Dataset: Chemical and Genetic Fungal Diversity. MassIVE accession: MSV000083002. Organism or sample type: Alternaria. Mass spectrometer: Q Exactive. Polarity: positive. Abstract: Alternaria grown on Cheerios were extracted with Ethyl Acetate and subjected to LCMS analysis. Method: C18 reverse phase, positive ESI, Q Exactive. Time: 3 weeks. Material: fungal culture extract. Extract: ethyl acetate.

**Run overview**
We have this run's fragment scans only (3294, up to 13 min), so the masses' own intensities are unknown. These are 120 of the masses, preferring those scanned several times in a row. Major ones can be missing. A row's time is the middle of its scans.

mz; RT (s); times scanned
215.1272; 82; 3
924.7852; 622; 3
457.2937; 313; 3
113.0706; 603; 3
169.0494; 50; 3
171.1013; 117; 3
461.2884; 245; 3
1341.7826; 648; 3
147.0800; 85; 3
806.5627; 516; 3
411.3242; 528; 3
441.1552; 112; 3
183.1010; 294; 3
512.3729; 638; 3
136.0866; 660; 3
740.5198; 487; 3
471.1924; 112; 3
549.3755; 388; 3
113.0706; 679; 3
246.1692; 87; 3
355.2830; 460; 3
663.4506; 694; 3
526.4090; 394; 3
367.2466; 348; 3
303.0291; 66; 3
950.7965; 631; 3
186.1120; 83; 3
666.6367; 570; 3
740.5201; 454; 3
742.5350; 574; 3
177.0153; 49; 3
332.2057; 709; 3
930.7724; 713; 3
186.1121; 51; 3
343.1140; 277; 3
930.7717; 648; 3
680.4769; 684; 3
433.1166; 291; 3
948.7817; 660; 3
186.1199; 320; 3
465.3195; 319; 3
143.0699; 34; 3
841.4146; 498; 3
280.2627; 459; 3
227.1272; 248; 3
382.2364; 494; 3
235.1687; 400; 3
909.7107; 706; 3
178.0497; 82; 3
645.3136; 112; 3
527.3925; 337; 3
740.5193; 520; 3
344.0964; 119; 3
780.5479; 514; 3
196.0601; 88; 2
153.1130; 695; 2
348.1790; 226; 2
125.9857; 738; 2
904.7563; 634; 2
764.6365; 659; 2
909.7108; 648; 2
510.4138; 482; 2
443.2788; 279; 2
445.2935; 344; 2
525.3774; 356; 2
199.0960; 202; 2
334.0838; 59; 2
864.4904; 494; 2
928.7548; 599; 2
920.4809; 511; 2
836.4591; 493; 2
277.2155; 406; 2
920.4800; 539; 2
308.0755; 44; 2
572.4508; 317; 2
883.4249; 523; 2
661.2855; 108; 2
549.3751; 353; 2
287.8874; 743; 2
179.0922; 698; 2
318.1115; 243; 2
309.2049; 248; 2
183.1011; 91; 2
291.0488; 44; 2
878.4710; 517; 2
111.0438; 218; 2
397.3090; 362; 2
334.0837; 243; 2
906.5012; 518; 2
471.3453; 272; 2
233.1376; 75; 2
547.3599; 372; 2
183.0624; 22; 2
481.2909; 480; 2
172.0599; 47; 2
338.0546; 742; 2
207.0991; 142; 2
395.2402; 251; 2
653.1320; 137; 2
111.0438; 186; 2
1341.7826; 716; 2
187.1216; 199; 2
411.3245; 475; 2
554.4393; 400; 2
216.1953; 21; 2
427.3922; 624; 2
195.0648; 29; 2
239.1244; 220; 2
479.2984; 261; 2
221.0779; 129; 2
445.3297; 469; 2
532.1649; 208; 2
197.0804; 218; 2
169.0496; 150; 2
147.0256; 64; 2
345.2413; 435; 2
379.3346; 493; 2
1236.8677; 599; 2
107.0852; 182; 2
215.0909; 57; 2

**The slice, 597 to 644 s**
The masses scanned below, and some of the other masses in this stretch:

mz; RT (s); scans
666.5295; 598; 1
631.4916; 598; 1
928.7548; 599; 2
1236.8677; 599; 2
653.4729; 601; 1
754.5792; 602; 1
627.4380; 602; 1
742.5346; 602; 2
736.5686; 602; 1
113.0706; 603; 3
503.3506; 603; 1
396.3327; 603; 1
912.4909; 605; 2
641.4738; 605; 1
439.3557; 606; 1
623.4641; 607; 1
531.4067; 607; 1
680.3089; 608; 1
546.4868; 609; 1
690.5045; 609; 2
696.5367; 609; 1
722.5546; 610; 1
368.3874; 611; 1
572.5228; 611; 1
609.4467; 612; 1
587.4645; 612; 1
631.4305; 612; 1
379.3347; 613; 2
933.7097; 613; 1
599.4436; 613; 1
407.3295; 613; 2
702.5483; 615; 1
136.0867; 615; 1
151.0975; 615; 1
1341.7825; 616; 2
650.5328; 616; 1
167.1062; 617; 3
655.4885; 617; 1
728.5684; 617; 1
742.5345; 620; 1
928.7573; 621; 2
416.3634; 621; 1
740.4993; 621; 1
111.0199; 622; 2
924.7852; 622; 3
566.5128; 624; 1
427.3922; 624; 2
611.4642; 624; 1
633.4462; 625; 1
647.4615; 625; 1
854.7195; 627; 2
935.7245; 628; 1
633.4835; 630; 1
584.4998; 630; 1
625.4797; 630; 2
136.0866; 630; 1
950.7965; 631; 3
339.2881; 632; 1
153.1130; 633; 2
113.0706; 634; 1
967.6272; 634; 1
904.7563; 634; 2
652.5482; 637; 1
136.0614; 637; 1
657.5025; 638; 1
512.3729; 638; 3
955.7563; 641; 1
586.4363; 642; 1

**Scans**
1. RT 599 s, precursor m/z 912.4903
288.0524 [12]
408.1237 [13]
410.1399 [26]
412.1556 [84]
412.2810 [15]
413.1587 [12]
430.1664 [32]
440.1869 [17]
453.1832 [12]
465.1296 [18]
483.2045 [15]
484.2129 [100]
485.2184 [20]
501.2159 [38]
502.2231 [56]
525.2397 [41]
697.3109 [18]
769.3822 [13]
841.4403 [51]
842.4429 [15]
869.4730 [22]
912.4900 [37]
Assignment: Unassigned.

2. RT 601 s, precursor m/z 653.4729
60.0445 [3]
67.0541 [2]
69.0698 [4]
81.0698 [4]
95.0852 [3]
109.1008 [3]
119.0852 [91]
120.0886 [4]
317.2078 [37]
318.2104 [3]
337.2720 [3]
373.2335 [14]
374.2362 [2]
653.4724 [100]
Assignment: Ion C39H66NaO6+, likely [M+Na]+ of C39H66O6; structure open.
Peak formulas, by exact mass:
m/z 81.0698 C6H9+
m/z 119.0852 C9H11+
m/z 317.2078 C18H30NaO3+
m/z 373.2335 C21H34NaO4+
m/z 653.4724 C39H66NaO6+ precursor

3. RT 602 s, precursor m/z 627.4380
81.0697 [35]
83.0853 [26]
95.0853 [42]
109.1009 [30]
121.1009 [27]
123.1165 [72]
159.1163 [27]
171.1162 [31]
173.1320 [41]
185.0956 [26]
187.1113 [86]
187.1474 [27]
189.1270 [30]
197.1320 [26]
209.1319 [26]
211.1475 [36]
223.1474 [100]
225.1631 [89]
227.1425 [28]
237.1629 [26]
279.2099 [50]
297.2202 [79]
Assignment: Ranked ion formulas (unconfirmed): C42H59O4+, score 0.85. Top candidate: [M+H]+ of C42H58O4. Assuming C42H59O4+: assigned product ions: 297.2202 C21H29O+, 279.2099 C21H27+, 237.1629 C18H21+, 227.1425 C16H19O+, 225.1631 C17H21+, 223.1474 C17H19+, 211.1475 C16H19+, 209.1319 C16H17+, 197.1320 C15H17+, 189.1270 C13H17O+, 187.1474 C14H19+, 187.1113 C13H15O+, 185.0956 C13H13O+, 173.1320 C13H17+, 171.1162 C13H15+, 159.1163 C12H15+, 123.1165 C9H15+, 109.1009 C8H13+, 95.0853 C7H11+, 83.0853 C6H11+, 81.0697 C6H9+. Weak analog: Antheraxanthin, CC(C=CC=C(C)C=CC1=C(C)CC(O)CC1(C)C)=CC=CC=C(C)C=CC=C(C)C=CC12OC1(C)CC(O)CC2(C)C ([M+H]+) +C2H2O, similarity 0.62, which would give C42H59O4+.

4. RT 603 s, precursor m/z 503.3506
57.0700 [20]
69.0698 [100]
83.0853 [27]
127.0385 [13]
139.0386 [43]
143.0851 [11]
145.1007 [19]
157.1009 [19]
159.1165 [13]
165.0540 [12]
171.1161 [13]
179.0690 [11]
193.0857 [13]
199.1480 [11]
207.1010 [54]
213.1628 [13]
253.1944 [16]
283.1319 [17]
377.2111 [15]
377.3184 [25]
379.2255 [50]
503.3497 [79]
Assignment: Ranked ion formulas (unconfirmed): C34H47O3+, score 0.87. Assuming C34H47O3+: assigned product ions: 379.2255 C25H31O3+, 377.3184 C28H41+, 377.2111 C25H29O3+, 283.1319 C18H19O3+, 253.1944 C19H25+, 213.1628 C16H21+, 207.1010 C12H15O3+, 199.1480 C15H19+, 193.0857 C11H13O3+, 179.0690 C10H11O3+, 171.1161 C13H15+, 165.0540 C9H9O3+, 159.1165 C12H15+, 157.1009 C12H13+, 145.1007 C11H13+, 143.0851 C11H11+, 139.0386 C7H7O3+, 127.0385 C6H7O3+, 83.0853 C6H11+, 69.0698 C5H9+, 57.0700 C4H9+.

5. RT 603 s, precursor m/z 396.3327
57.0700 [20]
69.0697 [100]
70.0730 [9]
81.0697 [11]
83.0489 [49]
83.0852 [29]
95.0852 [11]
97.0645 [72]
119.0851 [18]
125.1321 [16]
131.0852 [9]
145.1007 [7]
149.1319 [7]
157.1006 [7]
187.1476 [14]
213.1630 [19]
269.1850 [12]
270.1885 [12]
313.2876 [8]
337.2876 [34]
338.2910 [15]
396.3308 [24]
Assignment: Small ions: 157.1006 C12H13+, 149.1319 C11H17+, 145.1007 C11H13+, 131.0852 C10H11+, 125.1321 C9H17+, 119.0851 C9H11+, 97.0645 C6H9O+, 95.0852 C7H11+, 83.0852 C6H11+, 83.0489 C5H7O+, 81.0697 C6H9+, 69.0697 C5H9+, 57.0700 C4H9+.

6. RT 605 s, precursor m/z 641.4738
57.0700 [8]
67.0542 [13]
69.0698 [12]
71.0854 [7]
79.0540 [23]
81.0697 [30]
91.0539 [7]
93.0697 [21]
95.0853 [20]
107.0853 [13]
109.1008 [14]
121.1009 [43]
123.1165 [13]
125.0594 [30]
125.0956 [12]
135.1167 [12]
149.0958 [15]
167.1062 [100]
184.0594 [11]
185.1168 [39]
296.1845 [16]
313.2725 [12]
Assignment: Tentative composition C40H65O6+. This ion alone may not settle the call.
Peak formulas, by exact mass:
m/z 57.0700 C4H9+
m/z 67.0542 C5H7+
m/z 69.0698 C5H9+
m/z 71.0854 C5H11+
m/z 79.0540 C6H7+
m/z 81.0697 C6H9+
m/z 91.0539 C7H7+
m/z 93.0697 C7H9+
m/z 95.0853 C7H11+
m/z 107.0853 C8H11+
m/z 109.1008 C8H13+
m/z 123.1165 C9H15+
m/z 125.0594 C7H9O2+
m/z 125.0956 C8H13O+
m/z 135.1167 C10H15+
m/z 149.0958 C10H13O+
m/z 167.1062 C10H15O2+
m/z 185.1168 C10H17O3+
m/z 313.2725 C19H37O3+

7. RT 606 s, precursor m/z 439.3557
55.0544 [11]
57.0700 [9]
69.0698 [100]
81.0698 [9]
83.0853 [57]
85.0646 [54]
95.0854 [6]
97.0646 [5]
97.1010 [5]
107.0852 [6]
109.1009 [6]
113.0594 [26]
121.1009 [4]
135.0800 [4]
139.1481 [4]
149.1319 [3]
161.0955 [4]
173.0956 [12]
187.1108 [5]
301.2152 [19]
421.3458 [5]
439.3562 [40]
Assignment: Ion formula C30H47O2+; adduct and structure open. Likely class: Steroids and steroid derivatives.
Peak formulas, by exact mass:
m/z 55.0544 C4H7+
m/z 57.0700 C4H9+
m/z 69.0698 C5H9+
m/z 81.0698 C6H9+
m/z 83.0853 C6H11+
m/z 85.0646 C5H9O+
m/z 95.0854 C7H11+
m/z 97.0646 C6H9O+
m/z 97.1010 C7H13+
m/z 107.0852 C8H11+
m/z 109.1009 C8H13+
m/z 113.0594 C6H9O2+
m/z 135.0800 C9H11O+
m/z 139.1481 C10H19+
m/z 173.0956 C12H13O+
m/z 187.1108 C13H15O+
m/z 301.2152 C20H29O2+
m/z 421.3458 C30H45O+ (H2O lost)
m/z 439.3562 C30H47O2+ precursor

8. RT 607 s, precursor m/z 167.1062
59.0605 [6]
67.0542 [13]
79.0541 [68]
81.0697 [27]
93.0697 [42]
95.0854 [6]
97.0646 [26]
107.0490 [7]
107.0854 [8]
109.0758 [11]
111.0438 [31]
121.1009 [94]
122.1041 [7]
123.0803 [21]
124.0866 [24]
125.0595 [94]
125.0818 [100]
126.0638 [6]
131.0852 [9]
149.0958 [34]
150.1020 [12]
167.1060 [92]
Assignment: Ion C10H15O2+, likely [M+H]+ of C10H14O2; structure open.
Chance of each structure for C10H14O2 [M+H]+:
Perillic acid, C=C(C)C1CC=C(C(=O)O)CC1: 9%
6-Pentyl-2H-pyran-2-one, CCCCCc1cccc(=O)o1: 5%
Nepetalactone, CC1=COC(=O)C2C(C)CCC12: 5%
none of these: 81%
Peak formulas, by exact mass:
m/z 67.0542 C5H7+
m/z 79.0541 C6H7+ (C4H8O2 lost)
m/z 81.0697 C6H9+ (C4H6O2 lost)
m/z 93.0697 C7H9+ (C3H6O2 lost)
m/z 95.0854 C7H11+ (C3H4O2 lost)
m/z 97.0646 C6H9O+ (C4H6O lost)
m/z 107.0490 C7H7O+ (C3H8O lost)
m/z 107.0854 C8H11+ (C2H4O2 lost)
m/z 111.0438 C6H7O2+ (C4H8 lost)
m/z 123.0803 C8H11O+ (C2H4O lost)
m/z 125.0595 C7H9O2+ (C3H6 lost)
m/z 131.0852 C10H11+ (2 H2O lost)
m/z 149.0958 C10H13O+ (H2O lost)
m/z 167.1060 C10H15O2+ precursor

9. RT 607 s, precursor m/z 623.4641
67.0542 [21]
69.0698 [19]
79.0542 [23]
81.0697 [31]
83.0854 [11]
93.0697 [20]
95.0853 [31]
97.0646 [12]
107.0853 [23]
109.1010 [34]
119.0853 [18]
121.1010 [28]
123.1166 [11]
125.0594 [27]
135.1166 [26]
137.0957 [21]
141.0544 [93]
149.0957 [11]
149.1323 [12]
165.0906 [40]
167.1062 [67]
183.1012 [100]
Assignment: Ranked ion formulas (unconfirmed): C40H63O5+, score 0.68. Top candidate: [M+H]+ of C40H62O5. Assuming C40H63O5+: fragments: 183.1012 C10H15O3+, 167.1062 C10H15O2+, 165.0906 C10H13O2+, 149.1323 C11H17+, 149.0957 C10H13O+, 141.0544 C7H9O3+, 137.0957 C9H13O+, 135.1166 C10H15+, 125.0594 C7H9O2+, 123.1166 C9H15+, 119.0853 C9H11+, 109.1010 C8H13+, 107.0853 C8H11+, 97.0646 C6H9O+, 95.0853 C7H11+, 93.0697 C7H9+, 83.0854 C6H11+, 81.0697 C6H9+, 79.0542 C6H7+, 69.0698 C5H9+, 67.0542 C5H7+.

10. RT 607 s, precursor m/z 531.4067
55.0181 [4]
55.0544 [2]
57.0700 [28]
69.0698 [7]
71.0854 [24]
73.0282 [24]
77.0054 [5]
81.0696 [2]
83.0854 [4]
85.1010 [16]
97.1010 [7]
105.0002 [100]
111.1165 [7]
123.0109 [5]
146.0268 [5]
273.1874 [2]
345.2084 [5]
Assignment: Likely CCCCCCCCCCCCOC(=O)CCSCCC(=O)OCCCCCCC(O)CCCCC or a close isomer (C30H58O5S, [M+H]+). Likely class: Carboxylic acids and derivatives.
Peak formulas, by exact mass:
m/z 57.0700 C4H9+
m/z 69.0698 C5H9+
m/z 71.0854 C5H11+
m/z 73.0282 C3H5O2+
m/z 77.0054 C2H5OS+
m/z 85.1010 C6H13+
m/z 97.1010 C7H13+
m/z 105.0002 C3H5O2S+
m/z 111.1165 C8H15+
m/z 123.0109 C3H7O3S+
m/z 345.2084 C18H33O4S+

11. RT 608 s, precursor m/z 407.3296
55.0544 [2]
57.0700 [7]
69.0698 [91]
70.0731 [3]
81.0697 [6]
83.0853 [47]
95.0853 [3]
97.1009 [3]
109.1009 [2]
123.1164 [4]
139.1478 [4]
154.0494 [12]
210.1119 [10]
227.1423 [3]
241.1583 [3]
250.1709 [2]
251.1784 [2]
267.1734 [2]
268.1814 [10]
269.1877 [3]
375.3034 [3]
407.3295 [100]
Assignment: Tentative composition C29H43O+.
Chance of each structure:
CC(=CC(C)C1CCC2=C3C=CC4=CC(=O)CCC4(C)C3CCC21C)C(C)C(C)C as [M+H]+: 40%
stigmasta-4,6,8(14),22-tetraen-3-one, CCC(C=CC(C)C1CCC2=C3C=CC4=CC(=O)CCC4(C)C3CCC21C)C(C)C as [M+H]+: 5%
COC1C=C2C(=CCC3(C)C2CCC3C(C)C=CC(C)C(C)C)C2(C)CCC(O)CC12O as [M+H-2H2O]+: 4%
none of these: 51%
Peak formulas, by exact mass:
m/z 57.0700 C4H9+
m/z 69.0698 C5H9+
m/z 81.0697 C6H9+
m/z 83.0853 C6H11+
m/z 123.1164 C9H15+
m/z 139.1478 C10H19+
m/z 268.1814 C19H24O+•
m/z 407.3295 C29H43O+ precursor

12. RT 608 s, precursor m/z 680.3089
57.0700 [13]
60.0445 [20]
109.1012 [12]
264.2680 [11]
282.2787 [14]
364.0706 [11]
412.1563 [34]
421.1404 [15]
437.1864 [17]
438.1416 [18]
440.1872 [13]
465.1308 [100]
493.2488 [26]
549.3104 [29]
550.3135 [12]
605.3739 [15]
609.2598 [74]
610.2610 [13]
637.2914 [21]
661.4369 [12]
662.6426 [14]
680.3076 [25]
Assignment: Small ions: 109.1012 C8H13+, 60.0445 C2H6NO+, 57.0700 C4H9+.

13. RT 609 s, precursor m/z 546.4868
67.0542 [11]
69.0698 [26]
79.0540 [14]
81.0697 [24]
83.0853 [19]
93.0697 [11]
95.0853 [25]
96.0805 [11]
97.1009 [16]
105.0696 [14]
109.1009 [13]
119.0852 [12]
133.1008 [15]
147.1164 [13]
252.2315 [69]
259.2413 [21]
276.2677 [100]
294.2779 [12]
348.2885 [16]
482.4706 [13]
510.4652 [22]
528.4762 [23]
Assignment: Tentatively the lipid Cer 35:3;O3 (C35H65NO4, [M+H-H2O]+).
Peak formulas, by exact mass:
m/z 67.0542 C5H7+
m/z 69.0698 C5H9+
m/z 79.0540 C6H7+
m/z 81.0697 C6H9+
m/z 83.0853 C6H11+
m/z 93.0697 C7H9+
m/z 95.0853 C7H11+
m/z 96.0805 C6H10N+
m/z 97.1009 C7H13+
m/z 105.0696 C8H9+
m/z 109.1009 C8H13+
m/z 119.0852 C9H11+
m/z 133.1008 C10H13+
m/z 147.1164 C11H15+
m/z 252.2315 C16H30NO+
m/z 259.2413 C19H31+
m/z 276.2677 C19H34N+
m/z 294.2779 C19H36NO+
m/z 348.2885 C22H38NO2+
m/z 482.4706 C34H60N+ (CH2O2 + H2O lost)
m/z 510.4652 C35H60NO+ (2 H2O lost)
m/z 528.4762 C35H62NO2+ (H2O lost)

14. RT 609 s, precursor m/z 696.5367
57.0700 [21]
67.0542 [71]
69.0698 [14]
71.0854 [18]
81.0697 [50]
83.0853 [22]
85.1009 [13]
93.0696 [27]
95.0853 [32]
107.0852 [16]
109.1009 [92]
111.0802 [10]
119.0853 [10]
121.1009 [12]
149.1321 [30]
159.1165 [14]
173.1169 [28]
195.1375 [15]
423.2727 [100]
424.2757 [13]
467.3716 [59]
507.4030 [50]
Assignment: Tentative composition C40H74NO8+.
Peak formulas, by exact mass:
m/z 57.0700 C4H9+
m/z 67.0542 C5H7+
m/z 69.0698 C5H9+
m/z 71.0854 C5H11+
m/z 81.0697 C6H9+
m/z 83.0853 C6H11+
m/z 85.1009 C6H13+
m/z 93.0696 C7H9+
m/z 95.0853 C7H11+
m/z 107.0852 C8H11+
m/z 109.1009 C8H13+
m/z 111.0802 C7H11O+
m/z 119.0853 C9H11+
m/z 149.1321 C11H17+
m/z 159.1165 C12H15+
m/z 173.1169 C9H17O3+
m/z 195.1375 C12H19O2+
m/z 423.2727 C24H39O6+
m/z 467.3716 C28H51O5+
m/z 507.4030 C31H55O5+

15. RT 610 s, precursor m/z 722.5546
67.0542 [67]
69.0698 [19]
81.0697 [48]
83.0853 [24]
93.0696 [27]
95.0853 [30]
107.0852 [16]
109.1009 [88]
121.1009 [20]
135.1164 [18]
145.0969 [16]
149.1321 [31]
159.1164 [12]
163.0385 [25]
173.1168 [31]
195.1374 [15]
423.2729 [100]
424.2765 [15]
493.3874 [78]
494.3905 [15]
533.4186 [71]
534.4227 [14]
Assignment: Tentative composition C42H76NO8+.
Peak formulas, by exact mass:
m/z 67.0542 C5H7+
m/z 69.0698 C5H9+
m/z 81.0697 C6H9+
m/z 83.0853 C6H11+
m/z 93.0696 C7H9+
m/z 95.0853 C7H11+
m/z 107.0852 C8H11+
m/z 109.1009 C8H13+
m/z 135.1164 C10H15+
m/z 149.1321 C11H17+
m/z 159.1164 C12H15+
m/z 163.0385 C9H7O3+
m/z 173.1168 C9H17O3+
m/z 195.1374 C12H19O2+
m/z 423.2729 C24H39O6+
m/z 493.3874 C30H53O5+
m/z 533.4186 C33H57O5+

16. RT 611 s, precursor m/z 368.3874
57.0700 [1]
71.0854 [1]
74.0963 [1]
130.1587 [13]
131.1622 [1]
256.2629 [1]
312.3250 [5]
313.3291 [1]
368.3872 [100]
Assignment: [M+H]+ of C24H49NO; a weak lead is N,N-dibutylhexadecanamide, CCCCCCCCCCCCCCCC(=O)N(CCCC)CCCC or something close to it. Likely class: Fatty Acyls.
Peak formulas, by exact mass:
m/z 57.0700 C4H9+
m/z 71.0854 C5H11+
m/z 74.0963 C4H12N+
m/z 130.1587 C8H20N+
m/z 256.2629 C16H34NO+
m/z 312.3250 C20H42NO+ (C4H8 lost)
m/z 368.3872 C24H50NO+ precursor

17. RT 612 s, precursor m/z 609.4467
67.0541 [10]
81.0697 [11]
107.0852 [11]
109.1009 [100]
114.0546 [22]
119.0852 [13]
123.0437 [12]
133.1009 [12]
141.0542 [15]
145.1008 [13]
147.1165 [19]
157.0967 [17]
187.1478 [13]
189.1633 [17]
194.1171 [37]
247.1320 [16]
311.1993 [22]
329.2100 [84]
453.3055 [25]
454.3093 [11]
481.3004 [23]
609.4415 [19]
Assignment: Tentative composition C39H61O5+. This scan alone may not settle the call.
Peak formulas, by exact mass:
m/z 67.0541 C5H7+
m/z 81.0697 C6H9+
m/z 107.0852 C8H11+
m/z 109.1009 C8H13+
m/z 119.0852 C9H11+
m/z 123.0437 C7H7O2+
m/z 133.1009 C10H13+
m/z 141.0542 C7H9O3+
m/z 145.1008 C11H13+
m/z 147.1165 C11H15+
m/z 187.1478 C14H19+
m/z 189.1633 C14H21+
m/z 247.1320 C15H19O3+
m/z 311.1993 C21H27O2+
m/z 329.2100 C21H29O3+

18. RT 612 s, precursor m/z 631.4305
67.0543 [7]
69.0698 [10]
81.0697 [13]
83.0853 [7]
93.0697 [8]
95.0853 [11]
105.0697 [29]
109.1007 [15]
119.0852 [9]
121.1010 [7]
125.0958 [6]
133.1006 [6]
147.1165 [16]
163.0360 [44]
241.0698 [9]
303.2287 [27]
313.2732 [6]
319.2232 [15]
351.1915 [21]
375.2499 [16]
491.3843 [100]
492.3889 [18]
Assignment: Ion C39H60NaO5+, likely [M+Na]+ of C39H60O5; structure open.
Peak formulas, by exact mass:
m/z 67.0543 C5H7+
m/z 69.0698 C5H9+
m/z 81.0697 C6H9+
m/z 83.0853 C6H11+
m/z 93.0697 C7H9+
m/z 95.0853 C7H11+
m/z 105.0697 C8H9+
m/z 109.1007 C8H13+
m/z 119.0852 C9H11+
m/z 125.0958 C8H13O+
m/z 133.1006 C10H13+
m/z 147.1165 C11H15+
m/z 163.0360 C7H8NaO3+
m/z 303.2287 C18H32NaO2+
m/z 313.2732 C19H37O3+
m/z 319.2232 C18H32NaO3+
m/z 351.1915 C21H28NaO3+
m/z 375.2499 C21H36NaO4+
m/z 491.3843 C32H52NaO2+

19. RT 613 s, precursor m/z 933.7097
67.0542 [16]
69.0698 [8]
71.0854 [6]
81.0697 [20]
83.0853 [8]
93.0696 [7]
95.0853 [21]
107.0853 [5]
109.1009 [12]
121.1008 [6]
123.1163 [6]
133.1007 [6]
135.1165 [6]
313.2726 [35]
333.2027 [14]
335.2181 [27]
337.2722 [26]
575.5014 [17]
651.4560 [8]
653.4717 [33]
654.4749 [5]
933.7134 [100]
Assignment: Tentative composition C57H98NaO8+.
Peak formulas, by exact mass:
m/z 67.0542 C5H7+
m/z 69.0698 C5H9+
m/z 71.0854 C5H11+
m/z 81.0697 C6H9+
m/z 83.0853 C6H11+
m/z 93.0696 C7H9+
m/z 95.0853 C7H11+
m/z 107.0853 C8H11+
m/z 109.1009 C8H13+
m/z 123.1163 C9H15+
m/z 133.1007 C10H13+
m/z 135.1165 C10H15+
m/z 313.2726 C19H37O3+
m/z 333.2027 C18H30NaO4+
m/z 335.2181 C18H32NaO4+
m/z 337.2722 C21H37O3+
m/z 651.4560 C39H64NaO6+
m/z 653.4717 C39H66NaO6+
m/z 933.7134 C57H98NaO8+ precursor

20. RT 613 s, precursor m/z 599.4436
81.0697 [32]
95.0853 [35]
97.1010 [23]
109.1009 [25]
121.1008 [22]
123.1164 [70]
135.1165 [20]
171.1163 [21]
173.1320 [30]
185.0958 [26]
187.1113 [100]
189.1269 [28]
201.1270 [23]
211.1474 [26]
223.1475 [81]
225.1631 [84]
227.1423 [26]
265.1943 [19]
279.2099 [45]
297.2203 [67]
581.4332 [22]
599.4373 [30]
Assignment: Tentative composition C41H59O3+.
Peak formulas, by exact mass:
m/z 81.0697 C6H9+
m/z 95.0853 C7H11+
m/z 97.1010 C7H13+
m/z 109.1009 C8H13+
m/z 123.1164 C9H15+
m/z 135.1165 C10H15+
m/z 171.1163 C13H15+
m/z 173.1320 C13H17+
m/z 185.0958 C13H13O+
m/z 187.1113 C13H15O+
m/z 189.1269 C13H17O+
m/z 201.1270 C14H17O+
m/z 211.1474 C16H19+
m/z 223.1475 C17H19+
m/z 225.1631 C17H21+
m/z 227.1423 C16H19O+
m/z 265.1943 C20H25+
m/z 279.2099 C21H27+
m/z 297.2203 C21H29O+
m/z 581.4332 C41H57O2+ (H2O lost)
m/z 599.4373 C41H59O3+ precursor

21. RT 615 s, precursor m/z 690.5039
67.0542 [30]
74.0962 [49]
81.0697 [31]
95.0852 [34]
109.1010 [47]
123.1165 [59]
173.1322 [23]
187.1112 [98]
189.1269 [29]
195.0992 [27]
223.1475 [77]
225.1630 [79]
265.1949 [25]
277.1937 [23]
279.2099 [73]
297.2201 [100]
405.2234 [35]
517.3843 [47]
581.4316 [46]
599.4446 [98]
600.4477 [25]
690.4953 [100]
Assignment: Small ions: 173.1322 C13H17+, 123.1165 C9H15+, 109.1010 C8H13+, 95.0852 C7H11+, 81.0697 C6H9+, 74.0962 C4H12N+, 67.0542 C5H7+.

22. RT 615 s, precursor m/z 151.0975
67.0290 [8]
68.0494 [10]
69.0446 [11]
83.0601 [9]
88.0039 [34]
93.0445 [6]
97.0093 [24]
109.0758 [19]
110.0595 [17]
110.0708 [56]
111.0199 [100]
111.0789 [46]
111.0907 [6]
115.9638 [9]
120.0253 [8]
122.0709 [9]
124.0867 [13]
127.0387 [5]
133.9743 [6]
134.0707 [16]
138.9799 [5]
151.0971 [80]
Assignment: Tentative composition C7H11N4+.

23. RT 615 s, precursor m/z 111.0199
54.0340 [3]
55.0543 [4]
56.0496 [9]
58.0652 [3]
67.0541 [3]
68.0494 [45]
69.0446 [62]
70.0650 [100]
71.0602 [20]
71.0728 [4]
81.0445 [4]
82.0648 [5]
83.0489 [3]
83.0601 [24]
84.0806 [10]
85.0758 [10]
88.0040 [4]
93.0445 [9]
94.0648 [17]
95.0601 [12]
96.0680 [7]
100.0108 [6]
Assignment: Unknown.

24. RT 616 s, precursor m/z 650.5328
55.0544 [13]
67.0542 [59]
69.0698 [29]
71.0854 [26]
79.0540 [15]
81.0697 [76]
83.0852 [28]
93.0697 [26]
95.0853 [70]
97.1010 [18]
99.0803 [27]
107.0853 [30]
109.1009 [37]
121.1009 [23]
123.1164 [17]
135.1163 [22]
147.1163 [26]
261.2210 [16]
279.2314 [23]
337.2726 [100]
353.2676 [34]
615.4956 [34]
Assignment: Tentative composition C39H72NO6+.
Peak formulas, by exact mass:
m/z 55.0544 C4H7+
m/z 67.0542 C5H7+
m/z 69.0698 C5H9+
m/z 71.0854 C5H11+
m/z 79.0540 C6H7+
m/z 81.0697 C6H9+
m/z 83.0852 C6H11+
m/z 93.0697 C7H9+
m/z 95.0853 C7H11+
m/z 97.1010 C7H13+
m/z 99.0803 C6H11O+
m/z 107.0853 C8H11+
m/z 109.1009 C8H13+
m/z 123.1164 C9H15+
m/z 135.1163 C10H15+
m/z 147.1163 C11H15+
m/z 261.2210 C18H29O+
m/z 279.2314 C18H31O2+
m/z 337.2726 C21H37O3+
m/z 353.2676 C21H37O4+
m/z 615.4956 C39H67O5+ (H2O + NH3 lost)

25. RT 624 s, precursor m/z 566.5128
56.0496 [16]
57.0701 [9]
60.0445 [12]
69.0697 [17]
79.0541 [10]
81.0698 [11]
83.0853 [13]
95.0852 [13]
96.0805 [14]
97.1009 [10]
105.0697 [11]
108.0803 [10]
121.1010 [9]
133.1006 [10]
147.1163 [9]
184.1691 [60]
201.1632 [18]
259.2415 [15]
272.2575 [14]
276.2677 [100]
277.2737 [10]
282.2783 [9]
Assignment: Ion formula C35H68NO4+; adduct and structure open.
Peak formulas, by exact mass:
m/z 56.0496 C3H6N+
m/z 57.0701 C4H9+
m/z 60.0445 C2H6NO+
m/z 69.0697 C5H9+
m/z 79.0541 C6H7+
m/z 81.0698 C6H9+
m/z 83.0853 C6H11+
m/z 95.0852 C7H11+
m/z 96.0805 C6H10N+
m/z 97.1009 C7H13+
m/z 105.0697 C8H9+
m/z 108.0803 C7H10N+
m/z 133.1006 C10H13+
m/z 147.1163 C11H15+
m/z 184.1691 C11H22NO+
m/z 201.1632 C15H21+
m/z 259.2415 C19H31+
m/z 272.2575 C16H34NO2+
m/z 276.2677 C19H34N+
m/z 282.2783 C18H36NO+

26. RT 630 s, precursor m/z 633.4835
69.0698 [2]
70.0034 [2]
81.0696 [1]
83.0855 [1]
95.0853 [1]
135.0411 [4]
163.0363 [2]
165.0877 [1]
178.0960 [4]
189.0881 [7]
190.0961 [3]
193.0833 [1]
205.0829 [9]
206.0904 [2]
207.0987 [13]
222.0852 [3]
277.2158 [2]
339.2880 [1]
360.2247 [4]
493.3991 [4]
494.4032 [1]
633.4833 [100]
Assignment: Small ions: 95.0853 C7H11+, 83.0855 C6H11+, 81.0696 C6H9+, 69.0698 C5H9+.

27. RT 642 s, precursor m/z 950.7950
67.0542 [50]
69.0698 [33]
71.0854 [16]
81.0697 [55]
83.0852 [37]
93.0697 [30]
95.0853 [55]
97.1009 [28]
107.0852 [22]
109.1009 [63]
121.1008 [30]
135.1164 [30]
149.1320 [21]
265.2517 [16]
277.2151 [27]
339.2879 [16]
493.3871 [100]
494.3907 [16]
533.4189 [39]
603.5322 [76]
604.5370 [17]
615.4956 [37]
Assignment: Tentative composition C57H108NO9+.
Peak formulas, by exact mass:
m/z 67.0542 C5H7+
m/z 69.0698 C5H9+
m/z 71.0854 C5H11+
m/z 81.0697 C6H9+
m/z 83.0852 C6H11+
m/z 93.0697 C7H9+
m/z 95.0853 C7H11+
m/z 97.1009 C7H13+
m/z 107.0852 C8H11+
m/z 109.1009 C8H13+
m/z 135.1164 C10H15+
m/z 149.1320 C11H17+
m/z 265.2517 C18H33O+
m/z 277.2151 C18H29O2+
m/z 339.2879 C21H39O3+
m/z 493.3871 C30H53O5+
m/z 533.4189 C33H57O5+
m/z 603.5322 C39H71O4+

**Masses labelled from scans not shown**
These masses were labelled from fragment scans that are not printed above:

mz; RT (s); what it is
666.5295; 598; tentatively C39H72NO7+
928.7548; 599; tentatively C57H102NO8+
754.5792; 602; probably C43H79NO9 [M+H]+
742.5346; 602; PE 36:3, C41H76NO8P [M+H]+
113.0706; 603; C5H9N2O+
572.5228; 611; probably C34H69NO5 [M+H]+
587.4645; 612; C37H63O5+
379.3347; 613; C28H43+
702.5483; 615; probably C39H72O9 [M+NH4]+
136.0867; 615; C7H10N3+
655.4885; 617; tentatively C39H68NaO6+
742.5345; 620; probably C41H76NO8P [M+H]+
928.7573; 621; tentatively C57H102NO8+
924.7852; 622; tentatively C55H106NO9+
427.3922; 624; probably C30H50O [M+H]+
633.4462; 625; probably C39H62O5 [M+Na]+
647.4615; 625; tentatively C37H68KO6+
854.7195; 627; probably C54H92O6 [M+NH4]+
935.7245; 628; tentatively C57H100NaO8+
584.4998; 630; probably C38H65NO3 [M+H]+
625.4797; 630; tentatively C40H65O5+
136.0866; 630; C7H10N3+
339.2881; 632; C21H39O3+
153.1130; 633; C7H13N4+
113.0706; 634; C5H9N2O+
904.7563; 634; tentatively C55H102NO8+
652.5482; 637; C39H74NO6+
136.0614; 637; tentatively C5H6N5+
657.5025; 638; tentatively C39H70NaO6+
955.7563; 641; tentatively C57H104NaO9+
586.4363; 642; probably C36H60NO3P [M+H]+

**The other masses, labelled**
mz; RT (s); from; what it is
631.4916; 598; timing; probably [M+H]+ of the molecule that gives 653.4729 (C39H66O6)
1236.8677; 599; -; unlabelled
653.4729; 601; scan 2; probably C39H66O6 [M+Na]+
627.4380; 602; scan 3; unlabelled
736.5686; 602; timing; probably [M+H-H2O]+ of the molecule that gives 754.5792 (C43H79NO9)
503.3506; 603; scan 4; unlabelled
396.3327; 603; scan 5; unlabelled
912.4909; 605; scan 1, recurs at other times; unlabelled (perhaps background, or a peak's tail)
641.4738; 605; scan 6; tentatively C40H65O6+
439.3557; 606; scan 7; C30H47O2+
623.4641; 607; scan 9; unlabelled
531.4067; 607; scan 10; likely CCCCCCCCCCCCOC(=O)CCSCCC(=O)OCCCCCCC(O)CCCCC or an isomer, C30H58O5S [M+H]+, usually a lab contaminant
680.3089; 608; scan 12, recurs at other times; unlabelled (perhaps background, or a peak's tail)
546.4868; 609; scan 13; tentatively Cer 35:3;O3, C35H65NO4 [M+H-H2O]+
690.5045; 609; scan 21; unlabelled
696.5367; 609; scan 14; tentatively C40H74NO8+
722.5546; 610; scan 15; tentatively C42H76NO8+
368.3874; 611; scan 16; tentatively N,N-dibutylhexadecanamide or an isomer, C24H49NO [M+H]+, usually a lab contaminant
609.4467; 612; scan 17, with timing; probably [M+H]+ of the molecule that gives 631.4305 (C39H60O5)
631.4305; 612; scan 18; probably C39H60O5 [M+Na]+
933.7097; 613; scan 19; tentatively C57H98NaO8+
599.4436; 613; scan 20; tentatively C41H59O3+
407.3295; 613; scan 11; tentatively C29H43O+
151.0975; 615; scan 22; tentatively C7H11N4+
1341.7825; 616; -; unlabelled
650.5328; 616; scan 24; tentatively C39H72NO6+
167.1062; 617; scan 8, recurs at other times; probably C10H14O2 [M+H]+ (perhaps background, or a peak's tail)
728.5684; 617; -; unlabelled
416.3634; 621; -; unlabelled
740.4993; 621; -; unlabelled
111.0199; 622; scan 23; unlabelled
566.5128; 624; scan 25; C35H68NO4+
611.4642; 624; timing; probably [M+H]+ of the molecule that gives 633.4462 (C39H62O5)
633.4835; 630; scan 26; unlabelled
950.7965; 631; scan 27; tentatively C57H108NO9+
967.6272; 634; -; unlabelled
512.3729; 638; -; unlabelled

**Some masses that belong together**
- At 601 s, 2 masses probably come from one molecule, C39H66O6: 653.4729 [M+Na]+ and 631.4916 [M+H]+.
- At 602 s, 2 masses probably come from one molecule, C43H79NO9: 754.5792 [M+H]+ and 736.5686 [M+H-H2O]+.
- At 612 s, 2 masses probably come from one molecule, C39H60O5: 631.4305 [M+Na]+ and 609.4467 [M+H]+.
- At 625 s, 2 masses probably come from one molecule, C39H62O5: 633.4462 [M+Na]+ and 611.4642 [M+H]+.